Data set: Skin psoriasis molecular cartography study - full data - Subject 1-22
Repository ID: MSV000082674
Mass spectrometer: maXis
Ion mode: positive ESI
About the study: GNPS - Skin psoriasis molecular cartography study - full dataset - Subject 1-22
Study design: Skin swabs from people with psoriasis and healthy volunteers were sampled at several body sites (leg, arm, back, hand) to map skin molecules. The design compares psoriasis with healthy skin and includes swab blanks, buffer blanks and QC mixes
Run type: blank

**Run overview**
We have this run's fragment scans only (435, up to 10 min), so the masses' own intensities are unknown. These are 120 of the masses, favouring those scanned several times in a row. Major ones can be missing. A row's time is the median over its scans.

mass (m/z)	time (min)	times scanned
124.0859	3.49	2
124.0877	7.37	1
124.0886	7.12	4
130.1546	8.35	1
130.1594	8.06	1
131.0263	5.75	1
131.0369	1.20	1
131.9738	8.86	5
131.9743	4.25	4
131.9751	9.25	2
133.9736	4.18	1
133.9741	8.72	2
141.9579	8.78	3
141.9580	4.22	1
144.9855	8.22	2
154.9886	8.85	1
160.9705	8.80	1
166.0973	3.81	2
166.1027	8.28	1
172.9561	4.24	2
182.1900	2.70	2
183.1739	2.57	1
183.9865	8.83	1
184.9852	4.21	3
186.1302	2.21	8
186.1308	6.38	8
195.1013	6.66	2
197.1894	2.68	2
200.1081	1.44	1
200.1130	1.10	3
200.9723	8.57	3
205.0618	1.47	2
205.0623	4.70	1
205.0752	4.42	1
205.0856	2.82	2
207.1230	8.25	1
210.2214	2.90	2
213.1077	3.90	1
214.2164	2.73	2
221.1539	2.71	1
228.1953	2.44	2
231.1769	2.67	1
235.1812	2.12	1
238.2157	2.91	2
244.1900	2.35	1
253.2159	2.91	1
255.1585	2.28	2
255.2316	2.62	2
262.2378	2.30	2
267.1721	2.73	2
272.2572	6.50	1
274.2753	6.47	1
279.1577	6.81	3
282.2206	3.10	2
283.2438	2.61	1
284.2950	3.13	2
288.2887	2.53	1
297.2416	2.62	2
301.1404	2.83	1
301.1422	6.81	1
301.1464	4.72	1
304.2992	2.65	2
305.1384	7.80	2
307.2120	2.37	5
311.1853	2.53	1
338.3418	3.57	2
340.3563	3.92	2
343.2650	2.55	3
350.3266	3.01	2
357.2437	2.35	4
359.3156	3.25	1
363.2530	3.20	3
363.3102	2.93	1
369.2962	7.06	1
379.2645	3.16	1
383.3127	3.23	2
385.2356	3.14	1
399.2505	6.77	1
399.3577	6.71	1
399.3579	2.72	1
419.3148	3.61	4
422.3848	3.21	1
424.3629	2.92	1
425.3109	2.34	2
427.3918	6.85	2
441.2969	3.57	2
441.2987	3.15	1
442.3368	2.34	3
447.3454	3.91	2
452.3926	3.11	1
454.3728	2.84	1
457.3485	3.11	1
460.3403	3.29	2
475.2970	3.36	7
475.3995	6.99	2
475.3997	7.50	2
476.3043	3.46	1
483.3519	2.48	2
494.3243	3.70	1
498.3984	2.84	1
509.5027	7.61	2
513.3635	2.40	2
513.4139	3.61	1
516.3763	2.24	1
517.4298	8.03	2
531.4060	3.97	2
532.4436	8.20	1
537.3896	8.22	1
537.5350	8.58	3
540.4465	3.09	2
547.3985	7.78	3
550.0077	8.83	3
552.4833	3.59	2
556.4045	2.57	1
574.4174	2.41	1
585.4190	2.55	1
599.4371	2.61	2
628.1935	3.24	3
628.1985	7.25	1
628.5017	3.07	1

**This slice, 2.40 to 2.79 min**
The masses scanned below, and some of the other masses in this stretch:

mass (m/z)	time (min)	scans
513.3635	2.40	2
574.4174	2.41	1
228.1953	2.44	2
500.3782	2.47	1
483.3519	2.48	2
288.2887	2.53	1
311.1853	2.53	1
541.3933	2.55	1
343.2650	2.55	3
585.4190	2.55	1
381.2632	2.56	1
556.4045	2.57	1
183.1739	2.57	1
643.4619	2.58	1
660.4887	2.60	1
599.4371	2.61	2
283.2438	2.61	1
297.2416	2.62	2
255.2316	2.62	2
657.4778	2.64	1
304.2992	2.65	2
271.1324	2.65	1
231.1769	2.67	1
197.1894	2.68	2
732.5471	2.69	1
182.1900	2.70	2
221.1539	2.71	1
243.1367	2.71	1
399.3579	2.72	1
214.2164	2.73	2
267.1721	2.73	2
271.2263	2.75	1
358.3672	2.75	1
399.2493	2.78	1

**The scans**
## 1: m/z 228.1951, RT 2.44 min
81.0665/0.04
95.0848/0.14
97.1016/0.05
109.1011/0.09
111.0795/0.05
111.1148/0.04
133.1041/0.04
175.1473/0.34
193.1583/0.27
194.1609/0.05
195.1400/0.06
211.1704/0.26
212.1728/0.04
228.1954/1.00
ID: The ion is C13H26NO2+. Class: Fatty Acyls.
Annotated peaks: m/z 95.0848 C7H11+ (loss of C6H15NO2); m/z 97.1016 C7H13+ (loss of C6H13NO2); m/z 109.1011 C8H13+ (loss of C5H13NO2); m/z 111.0795 C7H11O+ (loss of C6H15NO); m/z 175.1473 C13H19+ (loss of 2 H2O + NH3); m/z 193.1583 C13H21O+ (loss of H2O + NH3); m/z 211.1704 C13H23O2+ (loss of NH3); m/z 228.1954 precursor

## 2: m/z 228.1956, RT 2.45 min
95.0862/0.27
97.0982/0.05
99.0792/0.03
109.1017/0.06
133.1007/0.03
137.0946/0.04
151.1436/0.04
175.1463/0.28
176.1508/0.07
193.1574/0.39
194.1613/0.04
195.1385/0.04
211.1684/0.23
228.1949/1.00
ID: Best ion formula, uncertain: C13H26NO2+. A better scan would help confirm this.
Annotated peaks: m/z 95.0862 C7H11+ (loss of C6H15NO2); m/z 99.0792 C6H11O+ (loss of C7H15NO); m/z 109.1017 C8H13+ (loss of C5H13NO2); m/z 133.1007 C10H13+; m/z 193.1574 C13H21O+ (loss of H2O + NH3); m/z 211.1684 C13H23O2+ (loss of NH3); m/z 228.1949 precursor

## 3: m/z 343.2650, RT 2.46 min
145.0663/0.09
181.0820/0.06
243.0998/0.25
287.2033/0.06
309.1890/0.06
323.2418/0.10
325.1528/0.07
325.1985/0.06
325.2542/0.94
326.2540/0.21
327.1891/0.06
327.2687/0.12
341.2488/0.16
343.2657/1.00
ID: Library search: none. Formula candidates: C23H35O2+, score 0.62. Neutral losses: H2O to 325.2542.

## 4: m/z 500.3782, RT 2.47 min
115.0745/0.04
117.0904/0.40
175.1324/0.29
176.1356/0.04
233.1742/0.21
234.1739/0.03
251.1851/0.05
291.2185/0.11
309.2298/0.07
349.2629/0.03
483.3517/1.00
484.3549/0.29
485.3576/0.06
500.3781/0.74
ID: [M+NH4]+ of C24H50O9: PPG (8), CC(O)COC(C)COC(C)COC(C)COC(C)COC(C)COC(C)COC(C)CO, or an isomer much like it. Class: Organooxygen compounds.
Chance of each structure for C24H50O9 [M+NH4]+: PPG (8), CC(O)COC(C)COC(C)COC(C)COC(C)COC(C)COC(C)COC(C)CO 0.23; CC(O)COC(C)COC(C)COC(C)COCC(C)OCC(C)OCC(C)OCC(C)O 0.08; OCCCOCCCOCCCOCCCOCCCOCCCOCCCOCCCO 0.04; other 0.65
Annotated peaks: m/z 117.0904 C6H13O2+; m/z 175.1324 C9H19O3+; m/z 233.1742 C12H25O4+; m/z 251.1851 C12H27O5+; m/z 483.3517 C24H51O9+ (loss of NH3); m/z 500.3781 precursor

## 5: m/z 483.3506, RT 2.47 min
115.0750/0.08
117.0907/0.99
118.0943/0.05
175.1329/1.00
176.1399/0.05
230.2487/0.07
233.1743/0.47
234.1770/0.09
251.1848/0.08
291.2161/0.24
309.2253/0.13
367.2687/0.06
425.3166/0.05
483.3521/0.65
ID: Elutes with scan 4, and the two masses fit one molecule, C24H50O9, as [M+NH4]+ there and [M+H]+ here. That would make the ion C24H51O9+.
Annotated peaks: m/z 115.0750 C6H11O2+; m/z 117.0907 C6H13O2+; m/z 175.1329 C9H19O3+; m/z 233.1743 C12H25O4+; m/z 251.1848 C12H27O5+; m/z 291.2161 C15H31O5+ (loss of C9H20O4); m/z 309.2253 C15H33O6+ (loss of C9H18O3); m/z 367.2687 C18H39O7+ (loss of C6H12O2); m/z 483.3521 precursor

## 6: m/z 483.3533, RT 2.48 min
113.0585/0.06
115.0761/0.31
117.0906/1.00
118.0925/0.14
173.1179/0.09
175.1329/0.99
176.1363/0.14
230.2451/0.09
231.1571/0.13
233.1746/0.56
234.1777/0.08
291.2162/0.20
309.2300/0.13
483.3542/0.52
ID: Comes out with scan 4, and together they fit one molecule, C24H50O9, as [M+NH4]+ there and [M+H]+ here. Likely PPG (8), CC(O)COC(C)COC(C)COC(C)COC(C)COC(C)COC(C)COC(C)CO or a close isomer (C24H50O9, [M+H]+). Class: Organooxygen compounds.
Chance of each structure for C24H50O9 [M+H]+: PPG (8), CC(O)COC(C)COC(C)COC(C)COC(C)COC(C)COC(C)COC(C)CO 0.29; CC(O)COC(C)COC(C)COC(C)COCC(C)OCC(C)OCC(C)OCC(C)O 0.06; OCCCOCCCOCCCOCCCOCCCOCCCOCCCOCCCO 0.06; other 0.59
Annotated peaks: m/z 113.0585 C6H9O2+; m/z 115.0761 C6H11O2+; m/z 117.0906 C6H13O2+; m/z 173.1179 C9H17O3+; m/z 175.1329 C9H19O3+; m/z 231.1571 C12H23O4+; m/z 233.1746 C12H25O4+; m/z 291.2162 C15H31O5+ (loss of C9H20O4); m/z 483.3542 precursor

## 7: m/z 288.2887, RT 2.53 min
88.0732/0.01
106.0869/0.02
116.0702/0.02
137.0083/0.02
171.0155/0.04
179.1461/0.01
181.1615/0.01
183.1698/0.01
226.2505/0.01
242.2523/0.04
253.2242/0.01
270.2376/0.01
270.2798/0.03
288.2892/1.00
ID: Best ion formula, uncertain: C17H38NO2+.

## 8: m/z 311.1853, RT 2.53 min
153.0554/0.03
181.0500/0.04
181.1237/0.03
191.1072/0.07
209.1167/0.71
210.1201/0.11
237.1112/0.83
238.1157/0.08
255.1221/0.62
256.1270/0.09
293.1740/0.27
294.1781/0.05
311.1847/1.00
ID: Ion C17H27O5+, likely [M+H]+ of C17H26O5; structure open.
Annotated peaks: m/z 153.0554 C8H9O3+ (loss of C9H18O2); m/z 181.0500 C9H9O4+ (loss of C8H18O); m/z 191.1072 C12H15O2+ (loss of C5H12O3); m/z 209.1167 C12H17O3+ (loss of C5H10O2); m/z 237.1112 C13H17O4+ (loss of C4H10O); m/z 255.1221 C13H19O5+ (loss of C4H8); m/z 293.1740 C17H25O4+ (loss of H2O); m/z 311.1847 precursor

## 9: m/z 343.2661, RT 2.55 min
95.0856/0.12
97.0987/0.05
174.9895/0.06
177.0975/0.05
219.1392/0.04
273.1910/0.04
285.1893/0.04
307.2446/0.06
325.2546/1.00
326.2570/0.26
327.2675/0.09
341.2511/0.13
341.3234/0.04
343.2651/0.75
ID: Best ion formula, uncertain: C20H39O2S+.
Annotated peaks: m/z 95.0856 C7H11+; m/z 285.1893 C16H29O2S+ (loss of C4H10); m/z 307.2446 C20H35S+ (loss of 2 H2O); m/z 325.2546 C20H37OS+ (loss of H2O); m/z 343.2651 precursor

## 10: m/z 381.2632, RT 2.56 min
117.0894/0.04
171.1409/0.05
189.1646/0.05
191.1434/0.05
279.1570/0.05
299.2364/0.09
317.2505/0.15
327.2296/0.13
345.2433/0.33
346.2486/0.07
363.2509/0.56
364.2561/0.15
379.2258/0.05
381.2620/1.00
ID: Ion C22H37O5+, likely [M+H]+ of C22H36O5; structure open.
Annotated peaks: m/z 189.1646 C14H21+ (loss of C8H16O5); m/z 191.1434 C13H19O+ (loss of C9H18O4); m/z 279.1570 C16H23O4+ (loss of C6H14O); m/z 299.2364 C21H31O+; m/z 327.2296 C22H31O2+ (loss of 3 H2O); m/z 345.2433 C22H33O3+ (loss of 2 H2O); m/z 363.2509 C22H35O4+ (loss of H2O); m/z 381.2620 precursor

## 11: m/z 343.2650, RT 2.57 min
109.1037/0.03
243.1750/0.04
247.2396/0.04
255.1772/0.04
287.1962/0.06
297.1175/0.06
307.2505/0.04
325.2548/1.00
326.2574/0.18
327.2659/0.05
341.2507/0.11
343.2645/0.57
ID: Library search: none. Formula candidates: C23H35O2+, score 0.82; C20H39O2S+, score 0.08. Under C23H35O2+: assigned product ions: 325.2548 C23H33O+, 243.1750 C17H23O+. Neutral losses: H2O to 325.2548.

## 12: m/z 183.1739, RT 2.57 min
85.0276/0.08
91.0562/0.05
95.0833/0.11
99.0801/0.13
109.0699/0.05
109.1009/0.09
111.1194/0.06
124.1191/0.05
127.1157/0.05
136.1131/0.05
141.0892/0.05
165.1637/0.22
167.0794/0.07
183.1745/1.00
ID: Ion C12H23O+, likely [M+H]+ of C12H22O; structure open.

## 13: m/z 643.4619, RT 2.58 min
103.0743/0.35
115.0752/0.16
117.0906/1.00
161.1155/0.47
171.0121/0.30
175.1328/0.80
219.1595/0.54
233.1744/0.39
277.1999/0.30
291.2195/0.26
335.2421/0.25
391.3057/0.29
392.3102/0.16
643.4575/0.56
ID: Best ion formula, uncertain: C32H67O12+.
Chance of each structure for C32H66O12 [M+H]+: CCOCC(O)COC(C)COC(C)COC(C)COC(C)COC(C)COC(C)COC(C)COC(C)COC(C)CO 0.20; other 0.80
Annotated peaks: m/z 103.0743 C5H11O2+; m/z 115.0752 C6H11O2+; m/z 117.0906 C6H13O2+; m/z 175.1328 C9H19O3+; m/z 219.1595 C11H23O4+; m/z 233.1744 C12H25O4+; m/z 277.1999 C14H29O5+; m/z 335.2421 C17H35O6+; m/z 391.3057 C21H43O6+; m/z 643.4575 precursor

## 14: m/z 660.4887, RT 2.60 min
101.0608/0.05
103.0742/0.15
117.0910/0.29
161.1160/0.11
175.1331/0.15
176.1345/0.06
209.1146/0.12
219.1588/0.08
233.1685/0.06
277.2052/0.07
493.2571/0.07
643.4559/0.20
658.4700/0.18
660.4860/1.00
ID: Best ion formula, uncertain: C32H70NO12+.
Annotated peaks: m/z 101.0608 C5H9O2+; m/z 103.0742 C5H11O2+; m/z 117.0910 C6H13O2+; m/z 161.1160 C8H17O3+; m/z 175.1331 C9H19O3+; m/z 219.1588 C11H23O4+; m/z 277.2052 C17H27NO2+•; m/z 660.4860 precursor

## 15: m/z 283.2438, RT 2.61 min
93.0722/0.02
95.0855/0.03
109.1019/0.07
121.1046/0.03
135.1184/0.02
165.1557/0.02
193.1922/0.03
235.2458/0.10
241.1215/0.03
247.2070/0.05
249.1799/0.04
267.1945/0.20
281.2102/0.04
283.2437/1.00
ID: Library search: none. Formula: undetermined. By mass alone: 109.1019 C8H13+, 95.0855 C7H11+.

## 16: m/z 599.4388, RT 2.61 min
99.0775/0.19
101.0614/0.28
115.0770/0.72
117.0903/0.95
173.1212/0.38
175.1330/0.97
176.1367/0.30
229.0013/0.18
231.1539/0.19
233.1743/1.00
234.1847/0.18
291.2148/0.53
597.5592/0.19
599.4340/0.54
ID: Tentatively PPG (10), CC(O)COC(C)COC(C)COC(C)COC(C)COC(C)COC(C)COC(C)COC(C)COC(C)CO (C30H62O11, [M+H]+).

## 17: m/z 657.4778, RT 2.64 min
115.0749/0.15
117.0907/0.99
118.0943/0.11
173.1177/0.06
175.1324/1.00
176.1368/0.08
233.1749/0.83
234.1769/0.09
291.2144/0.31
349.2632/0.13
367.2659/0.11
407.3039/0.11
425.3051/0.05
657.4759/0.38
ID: Likely PPG (11), CC(O)COC(C)COC(C)COC(C)COC(C)COC(C)COC(C)COC(C)COC(C)COC(C)COC(C)CO (C33H68O12, [M+H]+). Class: Organooxygen compounds.
Chance of each structure for C33H68O12 [M+H]+: PPG (11), CC(O)COC(C)COC(C)COC(C)COC(C)COC(C)COC(C)COC(C)COC(C)COC(C)COC(C)CO 0.79; other 0.21
Annotated peaks: m/z 115.0749 C6H11O2+; m/z 117.0907 C6H13O2+; m/z 173.1177 C9H17O3+; m/z 175.1324 C9H19O3+; m/z 233.1749 C12H25O4+; m/z 291.2144 C15H31O5+; m/z 367.2659 C18H39O7+; m/z 657.4759 precursor

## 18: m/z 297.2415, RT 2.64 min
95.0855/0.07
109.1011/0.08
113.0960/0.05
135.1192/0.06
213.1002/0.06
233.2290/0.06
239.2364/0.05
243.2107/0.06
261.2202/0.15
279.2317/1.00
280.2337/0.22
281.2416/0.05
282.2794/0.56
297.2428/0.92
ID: Ion C18H33O3+, likely [M+H]+ of C18H32O3; structure open.
Annotated peaks: m/z 95.0855 C7H11+; m/z 109.1011 C8H13+ (loss of C10H20O3); m/z 113.0960 C7H13O+ (loss of C11H20O2); m/z 239.2364 C16H31O+ (loss of C2H2O2); m/z 243.2107 C18H27+ (loss of 3 H2O); m/z 261.2202 C18H29O+ (loss of 2 H2O); m/z 279.2317 C18H31O2+ (loss of H2O); m/z 297.2428 precursor

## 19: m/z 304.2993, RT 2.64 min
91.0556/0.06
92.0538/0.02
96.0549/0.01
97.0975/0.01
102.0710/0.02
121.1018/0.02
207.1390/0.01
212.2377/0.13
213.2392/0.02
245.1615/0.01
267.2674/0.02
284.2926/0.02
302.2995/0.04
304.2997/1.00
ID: The ion is C21H38N+.

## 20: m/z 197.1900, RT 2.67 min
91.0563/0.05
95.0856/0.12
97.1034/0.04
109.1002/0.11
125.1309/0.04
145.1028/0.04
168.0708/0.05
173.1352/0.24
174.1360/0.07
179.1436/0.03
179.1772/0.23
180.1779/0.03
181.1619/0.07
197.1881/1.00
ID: The ion is C13H25O+.

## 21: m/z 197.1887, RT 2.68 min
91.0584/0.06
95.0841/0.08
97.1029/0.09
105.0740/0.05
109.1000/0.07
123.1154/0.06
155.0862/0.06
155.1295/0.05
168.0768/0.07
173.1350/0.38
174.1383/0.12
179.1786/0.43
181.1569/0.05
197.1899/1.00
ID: Best ion formula, uncertain: C13H25O+.

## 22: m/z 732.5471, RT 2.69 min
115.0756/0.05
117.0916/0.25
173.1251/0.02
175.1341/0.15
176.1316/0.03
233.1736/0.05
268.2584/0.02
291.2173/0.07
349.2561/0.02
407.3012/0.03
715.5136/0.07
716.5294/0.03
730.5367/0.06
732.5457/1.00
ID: Best ion formula, uncertain: C36H78NO13+. Class: Organooxygen compounds.
Annotated peaks: m/z 115.0756 C6H11O2+; m/z 117.0916 C6H13O2+; m/z 175.1341 C12H17N+•; m/z 233.1736 C12H25O4+; m/z 291.2173 C15H31O5+; m/z 349.2561 C18H37O6+; m/z 732.5457 precursor

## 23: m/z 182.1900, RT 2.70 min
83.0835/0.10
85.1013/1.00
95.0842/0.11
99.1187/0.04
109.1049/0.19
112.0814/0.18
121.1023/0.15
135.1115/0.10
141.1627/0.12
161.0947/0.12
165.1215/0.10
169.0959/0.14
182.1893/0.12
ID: The ion is C12H24N+.
Annotated peaks: m/z 85.1013 C6H13+ (loss of C6H11N); m/z 95.0842 C7H11+ (loss of C5H13N); m/z 141.1627 C10H21+ (loss of C2H3N); m/z 182.1893 precursor

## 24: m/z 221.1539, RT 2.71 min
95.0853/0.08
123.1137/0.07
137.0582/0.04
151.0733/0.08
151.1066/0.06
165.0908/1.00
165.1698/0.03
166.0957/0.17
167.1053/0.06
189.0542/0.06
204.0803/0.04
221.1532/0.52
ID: Ion C14H21O2+, likely [M+H]+ of C14H20O2; structure open.
Chance of each structure for C14H20O2 [M+H]+: 2,2,5,7,8-Pentamethyl-6-chromanol, Cc1c(C)c2c(c(C)c1O)CCC(C)(C)O2 0.16; CC(C)(C)C1=CC(=O)C(C(C)(C)C)=CC1=O 0.07; 2,6-Di-tert-butyl-1,4-benzoquinone, CC(C)(C)C1=CC(=O)C=C(C(C)(C)C)C1=O 0.06; 2,6-di(butan-2-yl)cyclohexa-2,5-diene-1,4-dione, CCC(C)C1=CC(=O)C=C(C(C)CC)C1=O 0.05; other 0.66
Annotated peaks: m/z 95.0853 C7H11+ (loss of C7H10O2); m/z 165.0908 C10H13O2+ (loss of C4H8); m/z 167.1053 C10H15O2+ (loss of C4H6); m/z 221.1532 precursor

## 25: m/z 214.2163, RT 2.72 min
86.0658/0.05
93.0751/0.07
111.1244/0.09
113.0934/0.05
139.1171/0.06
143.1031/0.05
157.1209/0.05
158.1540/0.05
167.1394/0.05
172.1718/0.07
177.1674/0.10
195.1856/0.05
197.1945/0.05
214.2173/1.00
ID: Best ion formula, uncertain: C13H28NO+. Another ion of the same compound would help confirm this.

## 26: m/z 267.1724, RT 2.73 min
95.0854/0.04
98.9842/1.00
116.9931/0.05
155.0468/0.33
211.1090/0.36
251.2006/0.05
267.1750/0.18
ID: Likely Tributyl phosphate, CCCCOP(=O)(OCCCC)OCCCC (C12H27O4P, [M+H]+). Class: Organic phosphoric acids and derivatives.
Chance of each structure for C12H27O4P [M+H]+: Tributyl phosphate, CCCCOP(=O)(OCCCC)OCCCC 0.89; other 0.11
Annotated peaks: m/z 98.9842 H4O4P+ (loss of C12H24); m/z 155.0468 C4H12O4P+ (loss of C8H16); m/z 211.1090 C8H20O4P+ (piece *OP(=O)(OCCCC)OCCCC)

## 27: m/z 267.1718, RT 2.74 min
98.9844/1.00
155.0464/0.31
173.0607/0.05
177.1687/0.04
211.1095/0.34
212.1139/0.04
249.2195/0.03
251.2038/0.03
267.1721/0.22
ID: Likely Tributyl phosphate, CCCCOP(=O)(OCCCC)OCCCC (C12H27O4P, [M+H]+). Class: Organic phosphoric acids and derivatives.
Chance of each structure for C12H27O4P [M+H]+: Tributyl phosphate, CCCCOP(=O)(OCCCC)OCCCC 0.75; Triisobutyl phosphate, CC(C)COP(=O)(OCC(C)C)OCC(C)C 0.06; other 0.19
Annotated peaks: m/z 98.9844 H4O4P+ (loss of C12H24); m/z 155.0464 C4H12O4P+ (loss of C8H16); m/z 211.1095 C8H20O4P+ (piece *OP(=O)(OCCCC)OCCCC); m/z 267.1721 precursor

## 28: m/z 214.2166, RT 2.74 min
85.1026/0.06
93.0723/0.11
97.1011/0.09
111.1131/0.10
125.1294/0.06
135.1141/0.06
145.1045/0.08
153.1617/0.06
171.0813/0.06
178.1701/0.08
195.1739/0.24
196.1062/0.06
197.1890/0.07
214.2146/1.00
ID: Best ion formula, uncertain: C13H28NO+. Another ion of the same compound would help confirm this.

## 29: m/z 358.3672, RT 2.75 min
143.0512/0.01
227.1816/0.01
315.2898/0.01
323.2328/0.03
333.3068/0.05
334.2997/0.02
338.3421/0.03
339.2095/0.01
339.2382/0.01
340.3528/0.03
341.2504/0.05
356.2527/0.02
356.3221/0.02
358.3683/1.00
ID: Best ion formula, uncertain: C22H48NO2+.

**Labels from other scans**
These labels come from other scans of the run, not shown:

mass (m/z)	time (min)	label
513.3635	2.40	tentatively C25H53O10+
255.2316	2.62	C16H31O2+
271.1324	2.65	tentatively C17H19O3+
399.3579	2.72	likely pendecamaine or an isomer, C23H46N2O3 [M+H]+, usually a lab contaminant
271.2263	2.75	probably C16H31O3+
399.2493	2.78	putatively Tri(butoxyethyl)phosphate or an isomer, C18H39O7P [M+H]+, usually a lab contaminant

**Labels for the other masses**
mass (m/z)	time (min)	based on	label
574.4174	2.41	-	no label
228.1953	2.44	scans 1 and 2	C13H26NO2+
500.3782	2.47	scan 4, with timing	probably [M+NH4]+ of the molecule that gives 483.3519 (likely PPG (8) or an isomer), usually a lab contaminant
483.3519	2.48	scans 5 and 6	likely PPG (8) or an isomer, C24H50O9 [M+H]+, usually a lab contaminant
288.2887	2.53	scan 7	tentatively C17H38NO2+
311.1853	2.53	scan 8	probably C17H26O5 [M+H]+
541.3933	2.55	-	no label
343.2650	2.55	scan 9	tentatively C20H39O2S+
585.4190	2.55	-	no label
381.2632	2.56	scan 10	probably C22H36O5 [M+H]+
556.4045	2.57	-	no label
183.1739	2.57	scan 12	probably C12H22O [M+H]+
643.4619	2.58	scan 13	tentatively C32H67O12+
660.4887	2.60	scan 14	tentatively C32H70NO12+
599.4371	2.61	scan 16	tentatively PPG (10), C30H62O11 [M+H]+, usually a lab contaminant
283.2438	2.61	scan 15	no label
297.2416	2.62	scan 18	probably C18H32O3 [M+H]+
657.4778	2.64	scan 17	likely PPG (11), C33H68O12 [M+H]+, usually a lab contaminant
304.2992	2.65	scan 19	probably C21H38N+
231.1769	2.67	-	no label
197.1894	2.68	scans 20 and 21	probably C13H25O+
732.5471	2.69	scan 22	tentatively C36H78NO13+
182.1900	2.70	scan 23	C12H24N+
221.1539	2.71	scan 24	probably C14H20O2 [M+H]+
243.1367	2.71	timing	probably [M+Na]+ of the molecule that gives 221.1539 (C14H20O2)
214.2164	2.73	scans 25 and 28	tentatively C13H28NO+
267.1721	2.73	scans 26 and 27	likely Tributyl phosphate, C12H27O4P [M+H]+, usually a lab contaminant
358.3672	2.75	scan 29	tentatively C22H48NO2+

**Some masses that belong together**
- At 2.48 min, 2 masses probably come from one molecule, likely PPG (8) or an isomer (C24H50O9), usually a lab contaminant: 483.3519 [M+H]+ and 500.3782 [M+NH4]+.
- At 2.71 min, 2 masses probably come from one molecule, C14H20O2: 221.1539 [M+H]+ and 243.1367 [M+Na]+.